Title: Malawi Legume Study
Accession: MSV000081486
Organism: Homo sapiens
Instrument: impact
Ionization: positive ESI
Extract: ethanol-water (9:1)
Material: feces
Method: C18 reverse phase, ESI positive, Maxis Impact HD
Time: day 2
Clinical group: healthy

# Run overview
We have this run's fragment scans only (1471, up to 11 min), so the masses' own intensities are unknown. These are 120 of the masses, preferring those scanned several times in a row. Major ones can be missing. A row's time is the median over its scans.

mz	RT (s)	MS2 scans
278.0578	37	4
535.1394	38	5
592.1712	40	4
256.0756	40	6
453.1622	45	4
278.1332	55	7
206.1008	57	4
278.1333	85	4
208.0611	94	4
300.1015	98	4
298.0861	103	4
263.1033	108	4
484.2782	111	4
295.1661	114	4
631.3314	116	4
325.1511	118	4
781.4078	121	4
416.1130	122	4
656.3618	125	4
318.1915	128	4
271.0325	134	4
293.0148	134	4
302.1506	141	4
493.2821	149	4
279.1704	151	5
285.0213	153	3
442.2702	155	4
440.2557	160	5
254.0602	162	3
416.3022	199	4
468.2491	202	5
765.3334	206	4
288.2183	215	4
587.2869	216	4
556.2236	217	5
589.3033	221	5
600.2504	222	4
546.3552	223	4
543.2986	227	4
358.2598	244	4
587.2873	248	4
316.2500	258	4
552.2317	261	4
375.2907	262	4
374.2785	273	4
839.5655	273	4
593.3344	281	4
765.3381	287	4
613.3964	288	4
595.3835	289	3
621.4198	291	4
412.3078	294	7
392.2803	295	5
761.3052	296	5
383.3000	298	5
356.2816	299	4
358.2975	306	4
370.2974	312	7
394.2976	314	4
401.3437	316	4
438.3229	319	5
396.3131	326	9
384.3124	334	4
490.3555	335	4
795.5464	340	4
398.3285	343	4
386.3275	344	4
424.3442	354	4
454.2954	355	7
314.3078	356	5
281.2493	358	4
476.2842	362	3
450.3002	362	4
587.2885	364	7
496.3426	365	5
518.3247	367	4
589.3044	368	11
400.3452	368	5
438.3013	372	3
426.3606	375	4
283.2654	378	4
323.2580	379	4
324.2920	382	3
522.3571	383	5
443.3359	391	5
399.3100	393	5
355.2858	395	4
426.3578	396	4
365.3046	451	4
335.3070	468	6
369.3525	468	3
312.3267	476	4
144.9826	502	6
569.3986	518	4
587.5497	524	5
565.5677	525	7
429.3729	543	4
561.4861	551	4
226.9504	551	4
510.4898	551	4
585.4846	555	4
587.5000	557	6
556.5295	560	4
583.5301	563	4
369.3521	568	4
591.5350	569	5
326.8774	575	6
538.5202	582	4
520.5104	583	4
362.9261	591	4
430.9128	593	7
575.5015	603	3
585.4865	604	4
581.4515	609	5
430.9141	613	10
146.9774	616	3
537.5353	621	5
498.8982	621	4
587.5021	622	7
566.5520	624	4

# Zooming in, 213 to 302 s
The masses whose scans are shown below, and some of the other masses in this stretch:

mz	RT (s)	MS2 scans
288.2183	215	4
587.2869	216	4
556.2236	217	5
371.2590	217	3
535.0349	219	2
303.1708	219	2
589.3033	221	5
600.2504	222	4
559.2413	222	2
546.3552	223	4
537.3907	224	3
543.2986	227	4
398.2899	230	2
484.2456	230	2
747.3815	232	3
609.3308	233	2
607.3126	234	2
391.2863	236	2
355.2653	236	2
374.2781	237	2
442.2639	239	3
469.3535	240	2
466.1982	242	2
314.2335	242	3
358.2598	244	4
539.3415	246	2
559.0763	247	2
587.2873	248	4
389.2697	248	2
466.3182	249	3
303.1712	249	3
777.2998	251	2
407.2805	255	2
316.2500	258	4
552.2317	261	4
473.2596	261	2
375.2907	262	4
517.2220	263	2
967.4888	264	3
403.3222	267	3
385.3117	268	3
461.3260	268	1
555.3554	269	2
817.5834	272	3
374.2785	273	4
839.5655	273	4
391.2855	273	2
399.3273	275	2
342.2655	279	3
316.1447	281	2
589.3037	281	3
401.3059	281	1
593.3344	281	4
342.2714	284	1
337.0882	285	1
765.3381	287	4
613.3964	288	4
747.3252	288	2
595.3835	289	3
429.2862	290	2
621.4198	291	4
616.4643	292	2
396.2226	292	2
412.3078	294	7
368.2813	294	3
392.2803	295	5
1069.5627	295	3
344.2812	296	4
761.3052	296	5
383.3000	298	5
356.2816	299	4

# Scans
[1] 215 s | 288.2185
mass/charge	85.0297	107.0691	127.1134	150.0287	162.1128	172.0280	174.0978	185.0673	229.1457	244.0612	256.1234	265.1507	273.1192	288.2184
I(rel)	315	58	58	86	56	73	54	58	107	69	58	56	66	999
Ion formula probably C15H30NO4+.

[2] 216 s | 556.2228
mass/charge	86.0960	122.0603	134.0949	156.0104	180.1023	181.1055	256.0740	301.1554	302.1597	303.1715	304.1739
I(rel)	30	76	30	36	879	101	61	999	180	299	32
Formula candidates: C26H38NO10S+ 0.20. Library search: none.

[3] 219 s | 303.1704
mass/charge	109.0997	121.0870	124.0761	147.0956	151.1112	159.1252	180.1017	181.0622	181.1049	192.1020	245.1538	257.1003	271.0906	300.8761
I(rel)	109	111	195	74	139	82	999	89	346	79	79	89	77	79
Likely formula C17H22N2O3 ([M+H]+, ion C17H23N2O3+). This scan alone may not settle the call.
Annotated peaks:
121.0870 = C5H13O3+ (C12H10N2 lost)
124.0761 = C7H10NO+ (C10H13NO2 lost)
151.1112 = C10H15O+ (C7H8N2O2 lost)
180.1017 = C10H14NO2+ (C7H9NO lost)
181.0622 = C8H9N2O3+ (C9H14 lost)
192.1020 = C11H14NO2+ (C6H9NO lost)
245.1538 = C16H21O2+ (CH2N2O lost)

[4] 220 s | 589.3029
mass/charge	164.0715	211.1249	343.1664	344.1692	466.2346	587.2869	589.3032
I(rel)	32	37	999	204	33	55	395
[M+H]+ of C33H40N4O6; best candidate, uncertain: C=CC1=C(C)C(CC2=NC(=Cc3[nH]c(CC4NC(=O)C(C)=C4CC)c(C)c3CCC(=O)O)C(CCC(=O)O)=C2C)NC1=O. Likely class: Tetrapyrroles and derivatives.
Structure candidates for C33H40N4O6 [M+H]+, most likely first:
C=CC1=C(C)C(CC2=NC(=Cc3[nH]c(CC4NC(=O)C(C)=C4CC)c(C)c3CCC(=O)O)C(CCC(=O)O)=C2C)NC1=O (0.59)
not listed (0.41)

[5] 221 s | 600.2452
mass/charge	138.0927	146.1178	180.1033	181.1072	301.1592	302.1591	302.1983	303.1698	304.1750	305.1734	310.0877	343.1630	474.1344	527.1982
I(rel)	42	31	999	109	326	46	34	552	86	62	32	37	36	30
Formula candidates: C31H38NO11+ 0.21. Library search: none.

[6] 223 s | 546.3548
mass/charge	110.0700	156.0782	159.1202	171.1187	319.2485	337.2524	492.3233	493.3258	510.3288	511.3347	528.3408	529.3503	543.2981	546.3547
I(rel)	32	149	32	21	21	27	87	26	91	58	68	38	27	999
[M+H]+ of C30H47N3O6: His-CA, CC(CCC(=O)NC(Cc1cnc[nH]1)C(=O)O)C1CCC2C3C(O)CC4CC(O)CCC4(C)C3CC(O)C12C, or an isomer much like it. Likely class: Steroids and steroid derivatives.
Annotated peaks:
110.0700 = C5H8N3+
156.0782 = C6H10N3O2+
171.1187 = C13H15+
319.2485 = C17H35O5+
492.3233 = C30H42N3O3+ (3 H2O lost)
528.3408 = C30H46N3O5+ (H2O lost)
546.3547 = precursor
Structure candidates for C30H47N3O6 [M+H]+, most likely first:
His-CA, CC(CCC(=O)NC(Cc1cnc[nH]1)C(=O)O)C1CCC2C3C(O)CC4CC(O)CCC4(C)C3CC(O)C12C (0.49)
not listed (0.51)

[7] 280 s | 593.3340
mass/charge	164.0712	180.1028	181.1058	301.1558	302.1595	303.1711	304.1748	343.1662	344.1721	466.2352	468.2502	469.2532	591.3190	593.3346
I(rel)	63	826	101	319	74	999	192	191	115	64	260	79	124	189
Likely formula C33H44N4O6 ([M+H]+, ion C33H45N4O6+).
Annotated peaks:
164.0712 = C9H10NO2+
180.1028 = C10H14NO2+
301.1558 = C17H21N2O3+
303.1711 = C17H23N2O3+
593.3346 = precursor
Structure candidates for C33H44N4O6 [M+H]+, most likely first:
Urobilinogen, CCC1=C(C)C(Cc2[nH]c(Cc3[nH]c(CC4NC(=O)C(C)=C4CC)c(C)c3CCC(=O)O)c(CCC(=O)O)c2C)NC1=O (0.47)
CCC1=C(C)C(Cc2[nH]c(Cc3[nH]c(CC4NC(=O)C(CC)=C4C)c(C)c3CCC(=O)O)c(CCC(=O)O)c2C)NC1=O (0.14)
not listed (0.39)

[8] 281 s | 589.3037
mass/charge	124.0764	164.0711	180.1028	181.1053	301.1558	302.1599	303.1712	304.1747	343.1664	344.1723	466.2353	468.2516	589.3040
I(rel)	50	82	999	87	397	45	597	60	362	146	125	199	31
Likely formula C33H40N4O6 ([M+H]+, ion C33H41N4O6+).
Annotated peaks:
124.0764 = C7H10NO+
164.0711 = C9H10NO2+
180.1028 = C10H14NO2+
301.1558 = C17H21N2O3+
303.1712 = C17H23N2O3+
343.1664 = C19H23N2O4+
589.3040 = precursor
Structure candidates for C33H40N4O6 [M+H]+, most likely first:
C=CC1=C(C)C(Cc2[nH]c(Cc3[nH]c(CC4NC(=O)C(C)=C4C=C)c(C)c3CCC(=O)O)c(CCC(=O)O)c2C)NC1=O (0.40)
C=CC1=C(C)C(Cc2[nH]c(Cc3[nH]c(CC4NC(=O)C(C=C)=C4C)c(C)c3CCC(=O)O)c(CCC(=O)O)c2C)NC1=O (in silico) (0.03)
not listed (0.57)

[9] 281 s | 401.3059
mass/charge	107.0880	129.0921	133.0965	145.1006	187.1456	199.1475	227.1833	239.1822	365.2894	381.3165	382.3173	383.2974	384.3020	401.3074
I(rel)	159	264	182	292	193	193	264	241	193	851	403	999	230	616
Composition C26H41O3+; not identified further.
Annotated peaks:
129.0921 = C7H13O2+
145.1006 = C11H13+
199.1475 = C15H19+
239.1822 = C18H23+ (C8H18O3 lost)
365.2894 = C26H37O+ (2 H2O lost)
383.2974 = C26H39O2+ (H2O lost)
401.3074 = precursor

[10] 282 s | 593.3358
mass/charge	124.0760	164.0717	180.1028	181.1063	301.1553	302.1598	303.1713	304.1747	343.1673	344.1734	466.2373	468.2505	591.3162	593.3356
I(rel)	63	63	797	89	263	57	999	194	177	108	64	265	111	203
Likely formula C33H44N4O6 ([M+H]+, ion C33H45N4O6+). Likely class: Tetrapyrroles and derivatives.
Annotated peaks:
124.0760 = C7H10NO+
164.0717 = C9H10NO2+
180.1028 = C10H14NO2+
301.1553 = C17H21N2O3+
303.1713 = C17H23N2O3+
593.3356 = precursor
Structure candidates for C33H44N4O6 [M+H]+, most likely first:
Urobilinogen, CCC1=C(C)C(Cc2[nH]c(Cc3[nH]c(CC4NC(=O)C(C)=C4CC)c(C)c3CCC(=O)O)c(CCC(=O)O)c2C)NC1=O (0.47)
CCC1=C(C)C(Cc2[nH]c(Cc3[nH]c(CC4NC(=O)C(CC)=C4C)c(C)c3CCC(=O)O)c(CCC(=O)O)c2C)NC1=O (0.14)
not listed (0.39)

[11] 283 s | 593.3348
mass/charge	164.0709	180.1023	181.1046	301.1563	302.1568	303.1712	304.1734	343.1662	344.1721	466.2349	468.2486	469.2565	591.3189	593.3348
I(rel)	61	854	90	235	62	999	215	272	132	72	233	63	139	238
Likely formula C33H44N4O6 ([M+H]+, ion C33H45N4O6+). Likely class: Tetrapyrroles and derivatives.
Annotated peaks:
164.0709 = C9H10NO2+
180.1023 = C10H14NO2+
301.1563 = C17H21N2O3+
303.1712 = C17H23N2O3+
468.2486 = C26H34N3O5+ (C7H11NO lost)
469.2565 = C28H37O6+ (C5H8N4 lost)
593.3348 = precursor
Structure candidates for C33H44N4O6 [M+H]+, most likely first:
Urobilinogen, CCC1=C(C)C(Cc2[nH]c(Cc3[nH]c(CC4NC(=O)C(C)=C4CC)c(C)c3CCC(=O)O)c(CCC(=O)O)c2C)NC1=O (0.47)
CCC1=C(C)C(Cc2[nH]c(Cc3[nH]c(CC4NC(=O)C(CC)=C4C)c(C)c3CCC(=O)O)c(CCC(=O)O)c2C)NC1=O (0.14)
not listed (0.39)

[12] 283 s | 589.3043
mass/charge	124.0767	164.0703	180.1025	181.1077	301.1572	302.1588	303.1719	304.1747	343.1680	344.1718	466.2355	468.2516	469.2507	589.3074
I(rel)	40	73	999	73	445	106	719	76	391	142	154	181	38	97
Likely formula C33H40N4O6 ([M+H]+, ion C33H41N4O6+). Likely class: Tetrapyrroles and derivatives.
Annotated peaks:
164.0703 = C9H10NO2+
180.1025 = C10H14NO2+
303.1719 = C17H23N2O3+
589.3074 = precursor
Structure candidates for C33H40N4O6 [M+H]+, most likely first:
C=CC1=C(C)C(Cc2[nH]c(Cc3[nH]c(CC4NC(=O)C(C)=C4C=C)c(C)c3CCC(=O)O)c(CCC(=O)O)c2C)NC1=O (0.40)
C=CC1=C(C)C(Cc2[nH]c(Cc3[nH]c(CC4NC(=O)C(C=C)=C4C)c(C)c3CCC(=O)O)c(CCC(=O)O)c2C)NC1=O (in silico) (0.03)
not listed (0.57)

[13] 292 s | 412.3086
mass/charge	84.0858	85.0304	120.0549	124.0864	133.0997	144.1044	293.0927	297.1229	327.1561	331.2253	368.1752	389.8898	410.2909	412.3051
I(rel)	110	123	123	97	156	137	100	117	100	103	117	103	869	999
Ion formula probably C23H42NO5+. This scan alone may not settle the call.

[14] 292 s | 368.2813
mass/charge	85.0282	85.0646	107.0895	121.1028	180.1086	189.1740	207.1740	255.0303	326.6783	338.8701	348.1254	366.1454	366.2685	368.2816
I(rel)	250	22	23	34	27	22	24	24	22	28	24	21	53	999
Ion formula probably C21H38NO4+. Likely class: Fatty Acyls.
Annotated peaks:
85.0282 = C4H5O2+
85.0646 = C5H9O+
121.1028 = C9H13+
207.1740 = C14H23O+ (C7H15NO3 lost)
368.2816 = precursor

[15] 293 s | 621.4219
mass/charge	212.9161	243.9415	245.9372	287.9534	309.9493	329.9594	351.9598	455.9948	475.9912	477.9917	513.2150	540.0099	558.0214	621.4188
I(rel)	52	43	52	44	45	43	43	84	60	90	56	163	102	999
Composition C30H62NaO11+; not identified further. Another ion of the same compound would help confirm this.

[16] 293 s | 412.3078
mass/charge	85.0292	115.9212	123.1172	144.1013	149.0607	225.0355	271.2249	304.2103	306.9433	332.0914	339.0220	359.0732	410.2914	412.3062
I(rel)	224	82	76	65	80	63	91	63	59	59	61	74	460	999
Fragments are those of a acylcarnitine. Mass fits CAR 16:2;O, C23H41NO5, as [M+H]+. The places of the oxygens and of any double bond are not determined.
Annotated peaks:
85.0292 = C4H5O2+
123.1172 = C9H15+
144.1013 = C7H14NO2+
149.0607 = C9H9O2+
271.2249 = C16H31O3+ (C7H11NO2 lost)
304.2103 = C15H30NO5+ (C8H12 lost)
412.3062 = precursor

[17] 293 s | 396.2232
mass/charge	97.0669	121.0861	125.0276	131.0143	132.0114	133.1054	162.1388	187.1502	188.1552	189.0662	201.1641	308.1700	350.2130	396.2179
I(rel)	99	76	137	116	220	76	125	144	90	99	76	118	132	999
Fragments with one fitting formula: 121.0861 C5H13O3+, 97.0669 C6H9O+. No formula scored well. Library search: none.

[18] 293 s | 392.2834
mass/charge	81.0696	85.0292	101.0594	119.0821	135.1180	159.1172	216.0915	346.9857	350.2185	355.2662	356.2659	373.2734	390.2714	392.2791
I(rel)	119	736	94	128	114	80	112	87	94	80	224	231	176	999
Ion formula probably C23H38NO4+. This scan alone may not settle the call.

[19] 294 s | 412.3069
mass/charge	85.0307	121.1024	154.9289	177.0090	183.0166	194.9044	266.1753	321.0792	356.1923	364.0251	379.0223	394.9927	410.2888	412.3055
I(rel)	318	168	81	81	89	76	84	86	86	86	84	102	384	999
Ion formula probably C23H42NO5+.

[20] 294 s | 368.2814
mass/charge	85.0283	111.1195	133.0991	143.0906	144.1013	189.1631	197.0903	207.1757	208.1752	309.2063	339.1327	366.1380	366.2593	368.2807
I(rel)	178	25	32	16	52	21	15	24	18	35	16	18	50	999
[M+H]+ of CAR 14:2, C21H37NO4 (rule-based lipid annotation). The chain is known only by its carbons and double bonds.
Annotated peaks:
85.0283 = C4H5O2+
144.1013 = C7H14NO2+
189.1631 = C14H21+ (C7H17NO4 lost)
207.1757 = C14H23O+ (C7H15NO3 lost)
309.2063 = C18H29O4+ (C3H9N lost)
368.2807 = precursor

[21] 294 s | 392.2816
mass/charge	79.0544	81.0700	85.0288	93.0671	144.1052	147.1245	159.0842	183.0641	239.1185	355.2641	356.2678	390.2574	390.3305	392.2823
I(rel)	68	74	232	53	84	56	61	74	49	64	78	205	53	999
Ion formula probably C23H38NO4+.

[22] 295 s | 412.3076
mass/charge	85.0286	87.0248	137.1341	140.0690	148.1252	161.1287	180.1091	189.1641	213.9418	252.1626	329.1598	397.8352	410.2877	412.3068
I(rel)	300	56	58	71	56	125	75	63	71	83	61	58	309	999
[M+H]+ of CAR 16:2;O, C23H41NO5 (rule-based lipid annotation). Only the carbons, unsaturation and extra oxygens of the chain are known.
Annotated peaks:
85.0286 = C4H5O2+
137.1341 = C10H17+
189.1641 = C14H21+
252.1626 = C14H22NO3+ (C9H20O2 lost)
412.3068 = precursor

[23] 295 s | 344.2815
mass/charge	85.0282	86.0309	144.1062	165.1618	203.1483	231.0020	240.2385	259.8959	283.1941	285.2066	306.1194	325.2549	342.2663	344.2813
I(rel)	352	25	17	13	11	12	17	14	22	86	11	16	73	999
Composition C19H38NO4+; not identified further. Likely class: Fatty Acyls.
Annotated peaks:
85.0282 = C4H5O2+
285.2066 = C16H29O4+ (C3H9N lost)
344.2813 = precursor

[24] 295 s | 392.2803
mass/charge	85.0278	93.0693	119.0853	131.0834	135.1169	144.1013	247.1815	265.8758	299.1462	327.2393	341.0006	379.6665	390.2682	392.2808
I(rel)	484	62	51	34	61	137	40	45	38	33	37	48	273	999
Ion formula probably C23H38NO4+. This scan alone may not settle the call.
Annotated peaks:
85.0278 = C4H5O2+
93.0693 = C7H9+
119.0853 = C9H11+
135.1169 = C10H15+
144.1013 = C7H14NO2+
392.2808 = precursor

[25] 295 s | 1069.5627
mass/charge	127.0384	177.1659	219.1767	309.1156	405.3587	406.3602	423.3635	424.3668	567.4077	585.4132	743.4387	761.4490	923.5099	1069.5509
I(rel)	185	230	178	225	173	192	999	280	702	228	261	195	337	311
[M+H]+ of C54H84O21; a weak lead is Soyasaponin bg, CC1=C(O)C(=O)CC(OC2CC(C)(C)CC3C4=CCC5C6(C)CCC(OC7OC(C(=O)O)C(O)C(O)C7OC7OC(CO)C(O)C(O)C7OC7OC(C)C(O)C(O)C7O)C(C)(CO)C6CCC5(C)C4(C)CCC23C)O1 or something close to it.
Annotated peaks:
127.0384 = C6H7O3+
177.1659 = C13H21+
219.1767 = C15H23O+
309.1156 = C19H17O4+
405.3587 = C23H49O5+
423.3635 = C30H47O+
923.5099 = C48H75O17+ (C6H10O4 lost)
1069.5509 = precursor

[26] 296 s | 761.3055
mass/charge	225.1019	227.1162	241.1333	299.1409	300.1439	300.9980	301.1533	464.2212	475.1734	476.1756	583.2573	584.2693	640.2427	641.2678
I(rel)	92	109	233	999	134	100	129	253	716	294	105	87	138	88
Likely formula C39H44N4O12 ([M+H]+, ion C39H45N4O12+). Likely class: Tetrapyrroles and derivatives.
Annotated peaks:
225.1019 = C14H13N2O+
241.1333 = C15H17N2O+
640.2427 = C33H38NO12+ (C6H7N3 lost)
Structure candidates for C39H44N4O12 [M+H]+, most likely first:
Bilirubin glucuronide, C=CC1=C(C)C(=Cc2[nH]c(Cc3[nH]c(C=C4NC(=O)C(C)=C4C=C)c(C)c3CCC(=O)O)c(CCC(=O)OC3OC(C(=O)O)C(O)C(O)C3O)c2C)NC1=O (0.22)
mono(glucosyluronic acid)bilirubin, C=CC1=C(C)C(=Cc2[nH]c(Cc3[nH]c(C=C4NC(=O)C(C)=C4C=C)c(C)c3CCC(=O)OC3OC(C(=O)O)C(O)C(O)C3O)c(CCC(=O)O)c2C)NC1=O (0.13)
C=CC1=C(C)C(=Cc2[nH]c(Cc3[nH]c(C=C4NC(=O)C(C)=C4C=C)c(C)c3CCC(=O)O)c(CCC(=O)OC3C(O)OC(C(=O)O)C(O)C3O)c2C)NC1=O (0.07)
C=CC1=C(C)C(=Cc2[nH]c(Cc3[nH]c(C=C4NC(=O)C(C)=C4C=C)c(C)c3CCC(=O)OC3C(O)C(O)OC(C(=O)O)C3O)c(CCC(=O)O)c2C)NC1=O (0.04)
C=CC1=C(C)C(=Cc2[nH]c(Cc3[nH]c(C=C4NC(=O)C(C)=C4C=C)c(C)c3CCC(=O)O)c(CCC(=O)OC3C(O)C(O)OC(C(=O)O)C3O)c2C)NC1=O (0.03)
not listed (0.51)

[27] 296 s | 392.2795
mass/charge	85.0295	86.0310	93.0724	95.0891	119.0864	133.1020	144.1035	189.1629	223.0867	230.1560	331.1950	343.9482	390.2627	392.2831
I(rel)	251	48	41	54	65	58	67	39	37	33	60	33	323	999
Ion formula probably C23H38NO4+.

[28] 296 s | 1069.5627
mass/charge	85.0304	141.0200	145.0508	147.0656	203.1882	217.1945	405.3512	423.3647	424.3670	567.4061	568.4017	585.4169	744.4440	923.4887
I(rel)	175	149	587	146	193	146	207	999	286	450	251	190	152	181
[M+H]+ of C54H84O21; a weak lead is Soyasaponin bg, CC1=C(O)C(=O)CC(OC2CC(C)(C)CC3C4=CCC5C6(C)CCC(OC7OC(C(=O)O)C(O)C(O)C7OC7OC(CO)C(O)C(O)C7OC7OC(C)C(O)C(O)C7O)C(C)(CO)C6CCC5(C)C4(C)CCC23C)O1 or something close to it.
Annotated peaks:
85.0304 = C4H5O2+
141.0200 = C6H5O4+
145.0508 = C6H9O4+
147.0656 = C6H11O4+
217.1945 = C16H25+
405.3512 = C30H45+
423.3647 = C30H47O+

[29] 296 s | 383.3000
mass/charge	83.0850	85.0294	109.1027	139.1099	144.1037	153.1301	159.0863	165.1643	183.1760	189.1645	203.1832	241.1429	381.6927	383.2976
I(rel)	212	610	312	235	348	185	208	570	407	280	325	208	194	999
Fragments with one fitting formula: 109.1027 C8H13+, 85.0294 C4H5O2+, 83.0850 C6H11+. No formula scored well. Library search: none.

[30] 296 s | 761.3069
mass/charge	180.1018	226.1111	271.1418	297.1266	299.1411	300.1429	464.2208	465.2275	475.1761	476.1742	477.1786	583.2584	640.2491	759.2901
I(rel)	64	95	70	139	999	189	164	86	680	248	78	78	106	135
Likely formula C39H44N4O12 ([M+H]+, ion C39H45N4O12+). This scan alone may not settle the call.
Annotated peaks:
180.1018 = C10H14NO2+
640.2491 = C32H38N3O11+ (C7H7NO lost)
Structure candidates for C39H44N4O12 [M+H]+, most likely first:
Bilirubin glucuronide, C=CC1=C(C)C(=Cc2[nH]c(Cc3[nH]c(C=C4NC(=O)C(C)=C4C=C)c(C)c3CCC(=O)O)c(CCC(=O)OC3OC(C(=O)O)C(O)C(O)C3O)c2C)NC1=O (0.19)
mono(glucosyluronic acid)bilirubin, C=CC1=C(C)C(=Cc2[nH]c(Cc3[nH]c(C=C4NC(=O)C(C)=C4C=C)c(C)c3CCC(=O)OC3OC(C(=O)O)C(O)C(O)C3O)c(CCC(=O)O)c2C)NC1=O (0.11)
C=CC1=C(C)C(=Cc2[nH]c(Cc3[nH]c(C=C4NC(=O)C(C)=C4C=C)c(C)c3CCC(=O)O)c(CCC(=O)OC3C(O)OC(C(=O)O)C(O)C3O)c2C)NC1=O (0.05)
C=CC1=C(C)C(=Cc2[nH]c(Cc3[nH]c(C=C4NC(=O)C(C)=C4C=C)c(C)c3CCC(=O)OC3C(O)C(O)OC(C(=O)O)C3O)c(CCC(=O)O)c2C)NC1=O (0.03)
not listed (0.62)

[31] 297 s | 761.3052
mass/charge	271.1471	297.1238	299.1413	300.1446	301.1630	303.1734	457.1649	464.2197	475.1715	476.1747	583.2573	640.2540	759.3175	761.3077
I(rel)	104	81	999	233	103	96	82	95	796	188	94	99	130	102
Ion formula probably C39H45N4O12+. Likely class: Tetrapyrroles and derivatives.
Annotated peaks:
297.1238 = C17H17N2O3+
761.3077 = precursor
Structure candidates for C39H44N4O12 [M+H]+, most likely first:
Bilirubin glucuronide, C=CC1=C(C)C(=Cc2[nH]c(Cc3[nH]c(C=C4NC(=O)C(C)=C4C=C)c(C)c3CCC(=O)O)c(CCC(=O)OC3OC(C(=O)O)C(O)C(O)C3O)c2C)NC1=O (0.22)
mono(glucosyluronic acid)bilirubin, C=CC1=C(C)C(=Cc2[nH]c(Cc3[nH]c(C=C4NC(=O)C(C)=C4C=C)c(C)c3CCC(=O)OC3OC(C(=O)O)C(O)C(O)C3O)c(CCC(=O)O)c2C)NC1=O (0.10)
C=CC1=C(C)C(=Cc2[nH]c(Cc3[nH]c(C=C4NC(=O)C(C)=C4C=C)c(C)c3CCC(=O)O)c(CCC(=O)OC3C(O)OC(C(=O)O)C(O)C3O)c2C)NC1=O (0.06)
C=CC1=C(C)C(=CC2=NC(Cc3[nH]c(C=C4NC(=O)C(C)=C4C=C)c(C)c3CCC(=O)OC3OC(C(=O)O)C(O)C(O)C3O)C(CCC(=O)O)=C2C)NC1=O (0.04)
C=CC1=C(C)C(=Cc2[nH]c(Cc3[nH]c(C=C4NC(=O)C(C)=C4C=C)c(C)c3CCC(=O)OC3C(O)C(O)OC(C(=O)O)C3O)c(CCC(=O)O)c2C)NC1=O (0.03)
not listed (0.55)

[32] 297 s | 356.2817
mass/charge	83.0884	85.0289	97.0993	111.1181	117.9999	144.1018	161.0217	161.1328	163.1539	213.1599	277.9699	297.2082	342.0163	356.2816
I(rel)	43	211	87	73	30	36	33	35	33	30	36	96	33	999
[M+H]+ of CAR 13:1, C20H37NO4 (rule-based lipid annotation). The chain is known only by its carbons and double bonds.
Annotated peaks:
85.0289 = C4H5O2+
111.1181 = C8H15+
144.1018 = C7H14NO2+
161.1328 = C12H17+
297.2082 = C17H29O4+ (C3H9N lost)
356.2816 = precursor

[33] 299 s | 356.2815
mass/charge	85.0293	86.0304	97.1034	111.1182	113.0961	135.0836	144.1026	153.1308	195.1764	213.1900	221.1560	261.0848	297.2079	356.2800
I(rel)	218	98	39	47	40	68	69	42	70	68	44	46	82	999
acylcarnitine; CAR 13:1; C20H37NO4; [M+H]+.
Annotated peaks:
85.0293 = C4H5O2+
111.1182 = C8H15+
113.0961 = C7H13O+
144.1026 = C7H14NO2+
195.1764 = C13H23O+ (C7H15NO3 lost)
297.2079 = C17H29O4+ (C3H9N lost)
356.2800 = precursor

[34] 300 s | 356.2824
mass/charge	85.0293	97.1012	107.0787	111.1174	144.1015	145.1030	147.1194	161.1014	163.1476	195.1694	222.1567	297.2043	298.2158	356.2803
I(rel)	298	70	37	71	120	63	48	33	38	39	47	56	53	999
Lipid: CAR 13:1 (C20H37NO4, [M+H]+). The chain is known only by its carbons and double bonds.
Annotated peaks:
85.0293 = C4H5O2+
97.1012 = C7H13+
111.1174 = C8H15+
144.1015 = C7H14NO2+
145.1030 = C11H13+
163.1476 = C12H19+ (C8H19NO4 lost)
297.2043 = C17H29O4+ (C3H9N lost)
356.2803 = precursor

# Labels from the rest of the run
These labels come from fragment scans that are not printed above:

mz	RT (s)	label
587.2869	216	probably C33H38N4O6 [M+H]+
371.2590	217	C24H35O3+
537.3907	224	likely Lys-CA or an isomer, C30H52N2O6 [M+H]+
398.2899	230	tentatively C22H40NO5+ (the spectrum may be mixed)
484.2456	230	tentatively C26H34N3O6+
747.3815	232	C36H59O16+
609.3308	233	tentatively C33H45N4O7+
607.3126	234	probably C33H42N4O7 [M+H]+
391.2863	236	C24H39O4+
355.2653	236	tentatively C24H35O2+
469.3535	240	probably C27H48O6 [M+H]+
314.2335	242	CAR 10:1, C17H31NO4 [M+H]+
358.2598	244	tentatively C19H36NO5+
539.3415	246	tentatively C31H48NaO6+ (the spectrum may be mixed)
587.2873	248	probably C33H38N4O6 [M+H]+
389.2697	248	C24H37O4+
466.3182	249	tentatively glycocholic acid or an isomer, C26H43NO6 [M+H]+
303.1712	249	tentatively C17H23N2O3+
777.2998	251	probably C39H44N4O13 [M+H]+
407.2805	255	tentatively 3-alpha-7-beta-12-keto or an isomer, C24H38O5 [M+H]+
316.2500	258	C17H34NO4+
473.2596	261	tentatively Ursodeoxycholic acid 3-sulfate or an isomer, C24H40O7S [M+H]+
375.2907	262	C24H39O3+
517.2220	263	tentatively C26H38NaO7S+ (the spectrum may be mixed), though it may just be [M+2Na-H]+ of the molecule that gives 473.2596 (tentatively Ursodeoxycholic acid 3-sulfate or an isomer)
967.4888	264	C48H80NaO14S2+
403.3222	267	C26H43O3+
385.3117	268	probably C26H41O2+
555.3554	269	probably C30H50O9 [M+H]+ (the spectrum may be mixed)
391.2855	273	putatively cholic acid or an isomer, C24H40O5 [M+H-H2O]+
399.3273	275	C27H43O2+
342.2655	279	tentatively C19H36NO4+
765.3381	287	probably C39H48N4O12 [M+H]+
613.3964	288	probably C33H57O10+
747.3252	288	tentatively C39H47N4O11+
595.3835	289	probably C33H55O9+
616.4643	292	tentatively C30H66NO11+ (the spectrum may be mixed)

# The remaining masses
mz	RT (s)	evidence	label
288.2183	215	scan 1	tentatively C15H30NO4+
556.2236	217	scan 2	not assigned
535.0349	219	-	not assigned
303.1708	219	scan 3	probably C17H22N2O3 [M+H]+
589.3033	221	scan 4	tentatively C=CC1=C(C)C(CC2=NC(=Cc3[nH]c(CC4NC(=O)C(C)=C4CC)c(C)c3CCC(=O)O)C(CCC(=O)O)=C2C)NC1=O, C33H40N4O6 [M+H]+
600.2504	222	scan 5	not assigned
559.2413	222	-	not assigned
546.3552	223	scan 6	His-CA or an isomer, C30H47N3O6 [M+H]+
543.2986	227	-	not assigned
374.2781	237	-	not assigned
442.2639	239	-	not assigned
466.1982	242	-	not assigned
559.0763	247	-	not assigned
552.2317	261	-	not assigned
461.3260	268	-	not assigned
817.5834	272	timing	probably [2M+H]+ of the molecule that gives 391.2855 (putatively cholic acid or an isomer)
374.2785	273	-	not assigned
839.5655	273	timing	probably [2M+Na]+ of the molecule that gives 391.2855 (putatively cholic acid or an isomer)
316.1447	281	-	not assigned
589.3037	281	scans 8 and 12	probably C33H40N4O6 [M+H]+
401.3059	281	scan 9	C26H41O3+
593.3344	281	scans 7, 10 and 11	probably C33H44N4O6 [M+H]+
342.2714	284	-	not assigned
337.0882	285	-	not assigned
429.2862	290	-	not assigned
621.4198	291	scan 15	probably C30H62NaO11+
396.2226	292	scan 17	not assigned
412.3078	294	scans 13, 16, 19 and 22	CAR 16:2;O, C23H41NO5 [M+H]+
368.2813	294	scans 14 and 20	CAR 14:2, C21H37NO4 [M+H]+
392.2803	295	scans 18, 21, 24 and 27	tentatively C23H38NO4+
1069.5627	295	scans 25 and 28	tentatively Soyasaponin bg or an isomer, C54H84O21 [M+H]+
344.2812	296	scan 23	C19H38NO4+
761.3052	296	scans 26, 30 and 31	probably C39H44N4O12 [M+H]+
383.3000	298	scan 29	not assigned
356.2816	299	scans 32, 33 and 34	CAR 13:1, C20H37NO4 [M+H]+

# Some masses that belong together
- At 273 s, 3 masses probably come from one molecule, putatively cholic acid or an isomer (C24H40O5): 391.2855 [M+H-H2O]+, 817.5834 [2M+H]+ and 839.5655 [2M+Na]+.